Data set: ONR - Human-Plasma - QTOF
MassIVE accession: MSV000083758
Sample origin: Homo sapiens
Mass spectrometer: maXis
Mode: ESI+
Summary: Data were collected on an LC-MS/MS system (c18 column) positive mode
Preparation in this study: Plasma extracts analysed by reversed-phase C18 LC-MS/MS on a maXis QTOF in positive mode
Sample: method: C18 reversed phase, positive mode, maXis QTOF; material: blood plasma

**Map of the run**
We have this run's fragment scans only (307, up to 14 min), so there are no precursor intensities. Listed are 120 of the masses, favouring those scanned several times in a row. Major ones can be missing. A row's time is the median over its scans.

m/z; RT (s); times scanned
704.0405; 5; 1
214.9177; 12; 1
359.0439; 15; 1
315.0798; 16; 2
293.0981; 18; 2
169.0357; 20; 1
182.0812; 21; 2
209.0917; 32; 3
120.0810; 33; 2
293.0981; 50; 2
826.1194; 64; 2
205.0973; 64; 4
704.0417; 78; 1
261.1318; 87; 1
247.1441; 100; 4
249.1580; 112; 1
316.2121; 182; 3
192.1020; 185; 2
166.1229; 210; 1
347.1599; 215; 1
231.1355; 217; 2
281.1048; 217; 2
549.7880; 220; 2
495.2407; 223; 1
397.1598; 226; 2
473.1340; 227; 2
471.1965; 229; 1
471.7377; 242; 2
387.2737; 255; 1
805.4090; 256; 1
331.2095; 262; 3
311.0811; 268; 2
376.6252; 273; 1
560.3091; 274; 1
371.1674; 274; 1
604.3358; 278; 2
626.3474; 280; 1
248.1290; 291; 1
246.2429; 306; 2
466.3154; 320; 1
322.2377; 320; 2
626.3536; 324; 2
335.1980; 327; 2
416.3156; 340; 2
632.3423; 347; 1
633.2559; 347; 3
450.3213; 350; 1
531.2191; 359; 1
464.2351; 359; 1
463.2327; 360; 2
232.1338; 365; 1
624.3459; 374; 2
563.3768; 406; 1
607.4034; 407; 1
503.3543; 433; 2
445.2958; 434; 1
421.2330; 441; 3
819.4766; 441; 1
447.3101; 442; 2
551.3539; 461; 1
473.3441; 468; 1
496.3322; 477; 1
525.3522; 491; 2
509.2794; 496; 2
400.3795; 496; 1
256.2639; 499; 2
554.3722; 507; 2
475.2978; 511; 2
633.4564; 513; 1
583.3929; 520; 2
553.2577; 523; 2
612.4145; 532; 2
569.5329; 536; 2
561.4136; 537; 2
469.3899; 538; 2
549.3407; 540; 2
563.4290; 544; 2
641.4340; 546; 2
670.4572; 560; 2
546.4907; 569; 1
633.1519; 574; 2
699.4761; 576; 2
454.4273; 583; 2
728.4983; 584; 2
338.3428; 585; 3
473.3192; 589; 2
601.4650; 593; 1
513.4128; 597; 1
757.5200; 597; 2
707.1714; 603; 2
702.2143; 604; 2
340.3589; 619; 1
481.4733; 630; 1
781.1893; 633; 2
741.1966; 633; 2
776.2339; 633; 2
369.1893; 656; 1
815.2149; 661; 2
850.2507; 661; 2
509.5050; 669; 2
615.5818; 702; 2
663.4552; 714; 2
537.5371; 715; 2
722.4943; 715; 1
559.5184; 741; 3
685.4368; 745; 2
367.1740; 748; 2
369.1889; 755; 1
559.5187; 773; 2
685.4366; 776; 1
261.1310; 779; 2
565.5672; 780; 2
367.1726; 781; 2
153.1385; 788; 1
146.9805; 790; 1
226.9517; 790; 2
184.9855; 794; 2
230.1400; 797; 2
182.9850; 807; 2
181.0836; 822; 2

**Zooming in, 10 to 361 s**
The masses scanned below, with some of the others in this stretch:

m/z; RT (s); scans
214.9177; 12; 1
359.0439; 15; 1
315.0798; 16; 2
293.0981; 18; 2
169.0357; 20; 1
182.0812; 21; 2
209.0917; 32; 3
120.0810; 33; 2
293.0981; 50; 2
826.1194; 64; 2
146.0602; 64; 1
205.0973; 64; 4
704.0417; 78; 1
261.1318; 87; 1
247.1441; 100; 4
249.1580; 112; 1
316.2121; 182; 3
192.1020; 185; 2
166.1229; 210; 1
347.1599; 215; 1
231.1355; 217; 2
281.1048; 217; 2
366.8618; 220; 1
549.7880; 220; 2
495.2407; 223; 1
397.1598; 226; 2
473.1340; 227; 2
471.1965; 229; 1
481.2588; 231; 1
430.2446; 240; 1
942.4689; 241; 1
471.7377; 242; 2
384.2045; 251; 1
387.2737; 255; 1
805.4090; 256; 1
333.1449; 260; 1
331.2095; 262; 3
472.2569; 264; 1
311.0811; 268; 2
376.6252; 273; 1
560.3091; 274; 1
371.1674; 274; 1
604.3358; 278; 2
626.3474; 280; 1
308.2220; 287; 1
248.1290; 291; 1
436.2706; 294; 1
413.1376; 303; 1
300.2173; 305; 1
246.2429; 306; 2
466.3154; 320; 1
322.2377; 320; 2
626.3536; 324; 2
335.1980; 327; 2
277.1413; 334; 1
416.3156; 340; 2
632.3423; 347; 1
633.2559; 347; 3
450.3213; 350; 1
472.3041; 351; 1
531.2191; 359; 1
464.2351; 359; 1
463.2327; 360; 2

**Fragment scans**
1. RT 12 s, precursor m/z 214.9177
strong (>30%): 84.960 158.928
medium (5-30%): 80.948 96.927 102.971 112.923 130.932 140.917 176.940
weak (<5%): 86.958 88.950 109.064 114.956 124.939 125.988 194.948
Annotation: Reads as inorganic or metal-containing ion.

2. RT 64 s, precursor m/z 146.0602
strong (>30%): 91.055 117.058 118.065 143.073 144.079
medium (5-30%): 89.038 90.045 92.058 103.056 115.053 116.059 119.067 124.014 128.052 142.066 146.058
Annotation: The ion is C9H8NO+. This scan alone may not settle the call.

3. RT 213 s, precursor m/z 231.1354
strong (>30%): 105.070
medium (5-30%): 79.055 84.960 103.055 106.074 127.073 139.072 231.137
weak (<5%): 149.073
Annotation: Ion C11H15N6+, likely [M+H]+ of C11H14N6; structure open.
Annotated peaks:
  231.137: C11H15N6+ (precursor)
  79.055: C6H7+
Structure candidates for C11H14N6 [M+H]+, most likely first:
  2-N-[(2-methylphenyl)methyl]-1,3,5-triazine-2,4,6-triamine, Cc1ccccc1CNc1nc(N)nc(N)n1: 0.50
  2-N-[(4-methylphenyl)methyl]-1,3,5-triazine-2,4,6-triamine, Cc1ccc(CNc2nc(N)nc(N)n2)cc1: 0.04
  not listed: 0.46

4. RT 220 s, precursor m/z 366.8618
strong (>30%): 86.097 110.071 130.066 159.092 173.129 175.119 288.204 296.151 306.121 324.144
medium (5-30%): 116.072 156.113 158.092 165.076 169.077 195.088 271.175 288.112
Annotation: Low-mass fragments fit 165.076 C6H13O5+, 159.092 C10H11N2+, 156.113 C7H14N3O+, 130.066 C9H8N+, 110.071 C5H8N3+. Often a marker: 159.092 (tryptophan immonium), 130.066 (indole methylene), 110.071 (histidine immonium); isomers are possible. No formula scored well. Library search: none.

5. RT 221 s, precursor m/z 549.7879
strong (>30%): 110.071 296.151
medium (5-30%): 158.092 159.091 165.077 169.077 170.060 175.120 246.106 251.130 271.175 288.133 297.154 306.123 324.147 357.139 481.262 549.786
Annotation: Low-mass fragments fit 169.077 C11H9N2+, 159.091 C10H11N2+, 110.071 C5H8N3+. Often a marker: 159.091 (tryptophan immonium), 110.071 (histidine immonium); isomers are possible. No formula scored well. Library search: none.

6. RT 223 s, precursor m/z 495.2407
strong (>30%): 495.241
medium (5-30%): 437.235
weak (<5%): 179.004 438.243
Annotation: Ion formula probably C25H36N4NaO3S+.
Annotated peaks:
  495.241: C25H36N4NaO3S+ (precursor)
  438.243: C23H35N4NaOS+•
  437.235: C23H34N4NaOS+ (loss of C2H2O2)
  179.004: C8H5NO2S+•
Structure candidates for C25H36N4O3S [M+Na]+, most likely first:
  CCCCCCCCCC=CC=CC(SCCC(=O)O)C(O)c1cccc(-c2nn[nH]n2)c1: 0.35
  not listed: 0.65

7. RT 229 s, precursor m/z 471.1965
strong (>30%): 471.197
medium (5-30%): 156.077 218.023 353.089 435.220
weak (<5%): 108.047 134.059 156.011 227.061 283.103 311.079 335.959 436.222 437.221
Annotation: Losses from the precursor: HCl to 435.220. Low-mass fragments fit 156.077 C6H10N3O2+. No formula scored well. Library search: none.

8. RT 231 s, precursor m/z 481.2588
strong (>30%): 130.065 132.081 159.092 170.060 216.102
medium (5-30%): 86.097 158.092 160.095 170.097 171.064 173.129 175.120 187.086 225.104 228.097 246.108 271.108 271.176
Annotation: Low-mass fragments fit 173.129 C8H17N2O2+, 159.092 C10H11N2+, 158.092 C6H12N3O2+, 132.081 C9H10N+, 130.065 C9H8N+. Often a marker: 159.092 (tryptophan immonium), 130.065 (indole methylene); isomers are possible. No formula scored well. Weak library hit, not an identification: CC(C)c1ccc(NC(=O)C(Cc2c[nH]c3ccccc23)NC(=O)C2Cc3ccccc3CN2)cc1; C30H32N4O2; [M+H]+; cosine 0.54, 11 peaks.

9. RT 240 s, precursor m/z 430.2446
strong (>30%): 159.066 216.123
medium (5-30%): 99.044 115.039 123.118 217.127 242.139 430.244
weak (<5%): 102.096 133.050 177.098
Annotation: [M+H]+ of C21H35NO8, probably COC(=O)CCC(=O)OCCN1C(C)(C)CC(OC(=O)CCC(=O)OC)CC1(C)C.
Annotated peaks:
  430.244: C21H36NO8+ (precursor)
  242.139: C12H20NO4+
  216.123: C10H18NO4+
  159.066: C7H11O4+
  115.039: C5H7O3+
  99.044: C5H7O2+
Structure candidates for C21H35NO8 [M+H]+, most likely first:
  COC(=O)CCC(=O)OCCN1C(C)(C)CC(OC(=O)CCC(=O)OC)CC1(C)C: 0.78
  not listed: 0.22

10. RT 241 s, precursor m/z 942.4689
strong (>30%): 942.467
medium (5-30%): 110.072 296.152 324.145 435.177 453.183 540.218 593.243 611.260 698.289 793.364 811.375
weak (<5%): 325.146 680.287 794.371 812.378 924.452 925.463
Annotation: Likely CC(C)CC(NC(=O)C(CC(C)C)NC(=O)C(CO)NC(=O)C(C)NC(=O)C(CO)NC(=O)C(CCC(=O)O)NC(=O)C(Cc1c[nH]c2ccccc12)NC(=O)C(N)Cc1cnc[nH]1)C(=O)O or a close isomer (C43H63N11O13, [M+H]+).
Annotated peaks:
  942.467: C43H64N11O13+ (precursor)
  793.364: C37H49N10O10+
  698.289: C31H40N9O10+
  611.260: C32H39N2O10+
  540.218: C20H30N9O9+
  296.152: C16H18N5O+
  110.072: C5H8N3+

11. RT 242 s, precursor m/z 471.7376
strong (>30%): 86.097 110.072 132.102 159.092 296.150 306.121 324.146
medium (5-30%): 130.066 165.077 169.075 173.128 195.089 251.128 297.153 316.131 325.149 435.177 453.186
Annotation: Low-mass fragments fit 159.092 C10H11N2+, 132.102 C6H14NO2+, 86.097 C5H12N+. Often a marker: 159.092 (tryptophan immonium), 86.097 (leucine or isoleucine immonium); isomers are possible. No formula scored well. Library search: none.

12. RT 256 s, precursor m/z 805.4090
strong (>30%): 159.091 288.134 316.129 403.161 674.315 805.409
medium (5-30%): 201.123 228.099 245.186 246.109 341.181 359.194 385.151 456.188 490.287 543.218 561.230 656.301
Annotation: Tentatively CC(C)CC(NC(=O)C(C)NC(=O)C(CO)NC(=O)C(CC(C)C)NC(=O)C(Cc1c[nH]c2ccccc12)NC(=O)C(CCC(=O)O)NC(=O)C(N)CO)C(=O)O or a related isomer (C37H56N8O12, [M+H]+).
Annotated peaks:
  805.409: C37H57N8O12+ (precursor)
  674.315: C31H44N7O10+
  656.301: C28H44N6O12+•
  561.230: C25H33N6O9+
  543.218: C24H35N2O12+
  341.181: C14H29O9+
  316.129: C16H18N3O4+
  288.134: C15H18N3O3+
  245.186: C12H25N2O3+
  228.099: C10H10N7+
  201.123: C9H17N2O3+
  159.091: C10H11N2+

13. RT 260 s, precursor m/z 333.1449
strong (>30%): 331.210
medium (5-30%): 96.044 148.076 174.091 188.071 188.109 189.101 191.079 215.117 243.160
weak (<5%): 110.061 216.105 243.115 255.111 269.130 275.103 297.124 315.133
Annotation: Reads as calcium adduct ion (CaC11H25N4O5+).

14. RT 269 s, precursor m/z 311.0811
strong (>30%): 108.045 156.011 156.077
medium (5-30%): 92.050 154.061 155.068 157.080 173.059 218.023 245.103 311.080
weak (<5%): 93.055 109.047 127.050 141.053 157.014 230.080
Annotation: [M+H]+ of C12H14N4O4S, probably Sulfadimethoxine, COc1cc(NS(=O)(=O)c2ccc(N)cc2)nc(OC)n1.
Annotated peaks:
  311.080: C12H15N4O4S+ (precursor)
  245.103: C12H13N4O2+ (loss of H2O2S)
  218.023: C6H8N3O4S+ (loss of C6H7N)
  156.077: C6H10N3O2+
  156.011: C6H6NO2S+
  154.061: C6H8N3O2+
  108.045: C6H6NO+
  92.050: C6H6N+
Structure candidates for C12H14N4O4S [M+H]+, most likely first:
  Sulfadimethoxine, COc1cc(NS(=O)(=O)c2ccc(N)cc2)nc(OC)n1: 0.79
  sulphamoprine, COc1cc(OC)nc(NS(=O)(=O)c2ccc(N)cc2)n1: 0.09
  Sulfadoxine, COc1ncnc(NS(=O)(=O)c2ccc(N)cc2)c1OC: 0.05
  not listed: 0.07

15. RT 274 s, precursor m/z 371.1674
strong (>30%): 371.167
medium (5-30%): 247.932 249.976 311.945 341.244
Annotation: Ion formula probably C16H28NaO8+. This scan alone may not settle the call.

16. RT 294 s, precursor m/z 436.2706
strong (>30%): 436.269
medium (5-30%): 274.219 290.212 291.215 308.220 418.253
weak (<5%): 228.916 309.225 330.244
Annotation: Ion C24H38NO6+, likely [M+H]+ of C24H37NO6; structure open. This scan alone may not settle the call.
Annotated peaks:
  436.269: C24H38NO6+ (precursor)
  330.244: C21H32NO2+
  290.212: C18H28NO2+

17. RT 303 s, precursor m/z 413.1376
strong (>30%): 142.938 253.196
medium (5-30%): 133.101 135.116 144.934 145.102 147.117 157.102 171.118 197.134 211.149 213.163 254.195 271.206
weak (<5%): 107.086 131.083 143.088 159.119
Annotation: Low-mass fragments fit 157.102 C12H13+, 147.117 C11H15+. No formula scored well. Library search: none.

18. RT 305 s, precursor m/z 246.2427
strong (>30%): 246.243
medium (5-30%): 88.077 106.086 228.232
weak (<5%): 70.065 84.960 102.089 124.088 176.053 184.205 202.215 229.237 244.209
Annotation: The ion is C14H32NO2+. This scan alone may not settle the call.
Annotated peaks:
  246.243: C14H32NO2+ (precursor)
  228.232: C14H30NO+ (loss of H2O)
  184.205: C12H26N+ (loss of C2H6O2)

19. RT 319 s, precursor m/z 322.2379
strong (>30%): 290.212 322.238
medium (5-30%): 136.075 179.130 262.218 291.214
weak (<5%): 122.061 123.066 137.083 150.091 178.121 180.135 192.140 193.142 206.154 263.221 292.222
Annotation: Tentatively methyl 12-(5-hydroxy-6-methyl-2-pyridinyl)dodecanoate, COC(=O)CCCCCCCCCCCc1ccc(O)c(C)n1 or a related isomer (C19H31NO3, [M+H]+).
Annotated peaks:
  322.238: C19H32NO3+ (precursor)
  290.212: C18H28NO2+ (loss of CH4O)
  192.140: C12H18NO+
  179.130: C11H17NO+•
  136.075: C8H10NO+
  122.061: C7H8NO+
Structure candidates for C19H31NO3 [M+H]+, most likely first:
  methyl 12-(5-hydroxy-6-methyl-2-pyridinyl)dodecanoate, COC(=O)CCCCCCCCCCCc1ccc(O)c(C)n1: 0.27
  not listed: 0.73

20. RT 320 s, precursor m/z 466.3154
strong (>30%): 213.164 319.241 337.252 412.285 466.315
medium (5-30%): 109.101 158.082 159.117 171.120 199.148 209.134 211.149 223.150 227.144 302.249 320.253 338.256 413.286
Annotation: [M+H]+ of C26H43NO6; best candidate, uncertain: glycocholic acid, CC(CCC(=O)NCC(=O)O)C1CCC2C3C(O)CC4CC(O)CCC4(C)C3CC(O)C12C.
Annotated peaks:
  466.315: C26H44NO6+ (precursor)
  412.285: C26H38NO3+ (loss of 3 H2O)
  302.249: C20H32NO+
  227.144: C16H19O+
  213.164: C16H21+
  211.149: C16H19+
  209.134: C16H17+
  199.148: C15H19+
  159.117: C12H15+
  158.082: C7H12NO3+
  109.101: C8H13+
Structure candidates for C26H43NO6 [M+H]+, most likely first:
  glycocholic acid, CC(CCC(=O)NCC(=O)O)C1CCC2C3C(O)CC4CC(O)CCC4(C)C3CC(O)C12C: 0.52
  CC(CCC(=O)NCC(=O)O)C1CCC2C3(O)CCC4CC(O)CCC4(C)C3CC(O)C12C: 0.13
  CC(CCC(=O)NCC(=O)O)C1CCC2C3CC(O)C4CC(O)CCC4(C)C3CC(O)C12C: 0.03
  not listed: 0.32

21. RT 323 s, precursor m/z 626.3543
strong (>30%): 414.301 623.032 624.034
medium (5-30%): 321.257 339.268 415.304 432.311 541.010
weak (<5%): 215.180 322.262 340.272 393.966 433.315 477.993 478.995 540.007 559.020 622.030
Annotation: Ion C32H52NO11+, likely [M+H]+ of C32H51NO11; structure open. Much of the strong signal is not assigned to this ion.

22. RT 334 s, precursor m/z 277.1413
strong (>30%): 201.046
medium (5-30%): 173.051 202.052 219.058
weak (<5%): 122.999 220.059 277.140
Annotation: The ion is C14H22NaO4+. Another ion of the same compound would help confirm this. Much of the strong signal is not assigned to this ion.

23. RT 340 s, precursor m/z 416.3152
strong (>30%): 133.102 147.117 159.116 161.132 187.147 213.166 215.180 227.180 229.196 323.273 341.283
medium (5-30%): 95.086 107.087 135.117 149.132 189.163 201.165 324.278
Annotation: Likely Glycolithocholic acid, CC(CCC(=O)NCC(=O)O)C1CCC2C3CCC4CC(O)CCC4(C)C3CCC12C or a close isomer (C26H43NO4, [M+H-H2O]+).
Annotated peaks:
  323.273: C24H35+ (loss of C2H7NO3)
  229.196: C17H25+
  227.180: C17H23+
  215.180: C16H23+
  201.165: C15H21+
  159.116: C12H15+
  149.132: C11H17+
  147.117: C11H15+
  135.117: C10H15+
  95.086: C7H11+
Structure candidates, most likely first:
  Glycolithocholic acid, CC(CCC(=O)NCC(=O)O)C1CCC2C3CCC4CC(O)CCC4(C)C3CCC12C as [M+H-H2O]+: 0.31
  CC(CCC(=O)NCC(=O)O)C1CCC2C3CCC4CC=CCC4(C)C3CCC12C as [M+H]+ (in silico): 0.03
  not listed: 0.66

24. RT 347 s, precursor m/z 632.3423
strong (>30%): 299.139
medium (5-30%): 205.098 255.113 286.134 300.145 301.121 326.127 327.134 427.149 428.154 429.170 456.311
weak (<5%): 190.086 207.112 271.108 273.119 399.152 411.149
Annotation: The ion is C32H51NNaO10+. This scan alone may not settle the call.

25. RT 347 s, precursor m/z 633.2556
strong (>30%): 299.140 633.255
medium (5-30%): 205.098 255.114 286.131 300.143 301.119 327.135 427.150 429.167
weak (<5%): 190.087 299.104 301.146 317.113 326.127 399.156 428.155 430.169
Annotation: Ion formula probably C33H37N4O9+.
Annotated peaks:
  633.255: C33H37N4O9+ (precursor)
  429.167: C22H25N2O7+
  427.150: C22H23N2O7+
  399.156: C21H23N2O6+
  327.135: C18H19N2O4+
  317.113: C16H17N2O5+
  301.119: C16H17N2O4+
  299.140: C17H19N2O3+
  255.114: C15H15N2O2+
  205.098: C11H13N2O2+

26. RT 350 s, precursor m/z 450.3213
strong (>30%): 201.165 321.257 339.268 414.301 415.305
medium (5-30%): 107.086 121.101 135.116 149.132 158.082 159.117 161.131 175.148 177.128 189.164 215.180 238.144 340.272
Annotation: [M+H]+ of C26H43NO5, probably Glycoursodeoxycholic acid, CC(CCC(=O)NCC(=O)O)C1CCC2C3C(O)CC4CC(O)CCC4(C)C3CCC12C.
Annotated peaks:
  414.301: C26H40NO3+ (loss of 2 H2O)
  339.268: C24H35O+
  321.257: C24H33+
  238.144: C13H20NO3+
  215.180: C16H23+
  201.165: C15H21+
  189.164: C14H21+
  177.128: C12H17O+
  175.148: C13H19+
  159.117: C12H15+
  158.082: C7H12NO3+
  149.132: C11H17+
  135.116: C10H15+
  121.101: C9H13+
  107.086: C8H11+
Structure candidates for C26H43NO5 [M+H]+, most likely first:
  Glycoursodeoxycholic acid, CC(CCC(=O)NCC(=O)O)C1CCC2C3C(O)CC4CC(O)CCC4(C)C3CCC12C: 0.83
  glycodeoxycholic acid, CC(CCC(=O)NCC(=O)O)C1CCC2C3CCC4CC(O)CCC4(C)C3CC(O)C12C: 0.03
  not listed: 0.14

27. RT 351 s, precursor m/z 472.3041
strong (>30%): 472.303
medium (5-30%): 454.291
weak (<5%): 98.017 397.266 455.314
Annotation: Comes out with scan 26, and the two masses fit one molecule, C26H43NO5, as [M+H]+ there and [M+Na]+ here. The ion is then C26H43NNaO5+.

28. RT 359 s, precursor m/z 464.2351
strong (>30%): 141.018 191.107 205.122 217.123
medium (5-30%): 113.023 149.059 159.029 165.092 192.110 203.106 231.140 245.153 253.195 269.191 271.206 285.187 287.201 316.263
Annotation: Ion formula probably C25H35O8+. What was isolated is the M+1 isotope of that ion.

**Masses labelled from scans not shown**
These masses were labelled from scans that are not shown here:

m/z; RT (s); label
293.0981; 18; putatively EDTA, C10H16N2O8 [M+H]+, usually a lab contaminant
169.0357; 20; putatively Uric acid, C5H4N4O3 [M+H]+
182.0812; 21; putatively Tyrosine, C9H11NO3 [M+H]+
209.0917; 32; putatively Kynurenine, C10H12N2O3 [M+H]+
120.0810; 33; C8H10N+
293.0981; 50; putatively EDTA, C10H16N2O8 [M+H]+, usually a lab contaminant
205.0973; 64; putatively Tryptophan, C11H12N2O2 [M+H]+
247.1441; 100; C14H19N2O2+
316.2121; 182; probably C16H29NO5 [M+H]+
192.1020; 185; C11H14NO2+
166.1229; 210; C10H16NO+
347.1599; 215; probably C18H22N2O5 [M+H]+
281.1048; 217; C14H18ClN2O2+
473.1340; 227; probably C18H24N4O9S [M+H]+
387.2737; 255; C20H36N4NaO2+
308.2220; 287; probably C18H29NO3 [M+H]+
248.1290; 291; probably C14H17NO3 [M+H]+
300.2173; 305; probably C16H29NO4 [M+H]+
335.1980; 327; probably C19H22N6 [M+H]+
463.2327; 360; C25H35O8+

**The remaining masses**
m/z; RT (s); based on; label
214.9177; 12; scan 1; probably an inorganic or metal-containing ion
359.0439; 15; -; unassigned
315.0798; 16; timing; probably [M+Na]+ of the molecule that gives 293.0981 (putatively EDTA), usually a lab contaminant
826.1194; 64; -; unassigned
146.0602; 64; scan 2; probably C9H8NO+
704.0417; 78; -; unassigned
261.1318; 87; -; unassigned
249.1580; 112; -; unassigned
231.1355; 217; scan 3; probably C11H14N6 [M+H]+
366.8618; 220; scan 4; unassigned
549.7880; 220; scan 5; unassigned
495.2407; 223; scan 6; tentatively C25H36N4NaO3S+
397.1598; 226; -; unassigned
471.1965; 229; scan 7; unassigned
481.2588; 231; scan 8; unassigned
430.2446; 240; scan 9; likely COC(=O)CCC(=O)OCCN1C(C)(C)CC(OC(=O)CCC(=O)OC)CC1(C)C, C21H35NO8 [M+H]+, usually a lab contaminant
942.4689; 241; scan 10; likely CC(C)CC(NC(=O)C(CC(C)C)NC(=O)C(CO)NC(=O)C(C)NC(=O)C(CO)NC(=O)C(CCC(=O)O)NC(=O)C(Cc1c[nH]c2ccccc12)NC(=O)C(N)Cc1cnc[nH]1)C(=O)O or an isomer, C43H63N11O13 [M+H]+
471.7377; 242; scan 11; unassigned
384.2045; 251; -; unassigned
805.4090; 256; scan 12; tentatively CC(C)CC(NC(=O)C(C)NC(=O)C(CO)NC(=O)C(CC(C)C)NC(=O)C(Cc1c[nH]c2ccccc12)NC(=O)C(CCC(=O)O)NC(=O)C(N)CO)C(=O)O or an isomer, C37H56N8O12 [M+H]+
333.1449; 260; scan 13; probably a calcium adduct ion
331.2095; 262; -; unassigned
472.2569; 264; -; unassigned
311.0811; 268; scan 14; likely Sulfadimethoxine, C12H14N4O4S [M+H]+, often an added standard
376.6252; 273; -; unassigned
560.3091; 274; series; likely an ethoxylated polymer, in a series with steps of C2H4O
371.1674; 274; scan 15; tentatively C16H28NaO8+
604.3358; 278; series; likely an ethoxylated polymer, in a series with steps of C2H4O
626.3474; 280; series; likely an ethoxylated polymer, in a series with steps of C2H4O
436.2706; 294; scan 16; probably C24H37NO6 [M+H]+
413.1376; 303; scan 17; unassigned
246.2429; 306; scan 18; probably C14H32NO2+
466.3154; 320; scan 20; tentatively glycocholic acid, C26H43NO6 [M+H]+
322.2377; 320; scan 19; tentatively methyl 12-(5-hydroxy-6-methyl-2-pyridinyl)dodecanoate or an isomer, C19H31NO3 [M+H]+
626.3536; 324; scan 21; probably C32H51NO11 [M+H]+ (the spectrum may be mixed)
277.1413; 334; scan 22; probably C14H22NaO4+ (the spectrum may be mixed)
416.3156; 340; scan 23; likely Glycolithocholic acid or an isomer, C26H43NO4 [M+H-H2O]+
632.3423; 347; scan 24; probably C32H51NNaO10+
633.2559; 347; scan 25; tentatively C33H37N4O9+
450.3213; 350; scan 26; likely Glycoursodeoxycholic acid, C26H43NO5 [M+H]+
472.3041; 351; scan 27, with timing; probably [M+Na]+ of the molecule that gives 450.3213 (likely Glycoursodeoxycholic acid)
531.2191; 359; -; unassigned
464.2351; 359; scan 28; perhaps an isotope peak of C25H35O8+

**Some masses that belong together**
- At 18 s, 2 masses probably come from one molecule, putatively EDTA (C10H16N2O8), usually a lab contaminant: 293.0981 [M+H]+ and 315.0798 [M+Na]+.
- At 350 s, 2 masses probably come from one molecule, likely Glycoursodeoxycholic acid (C26H43NO5): 450.3213 [M+H]+ and 472.3041 [M+Na]+.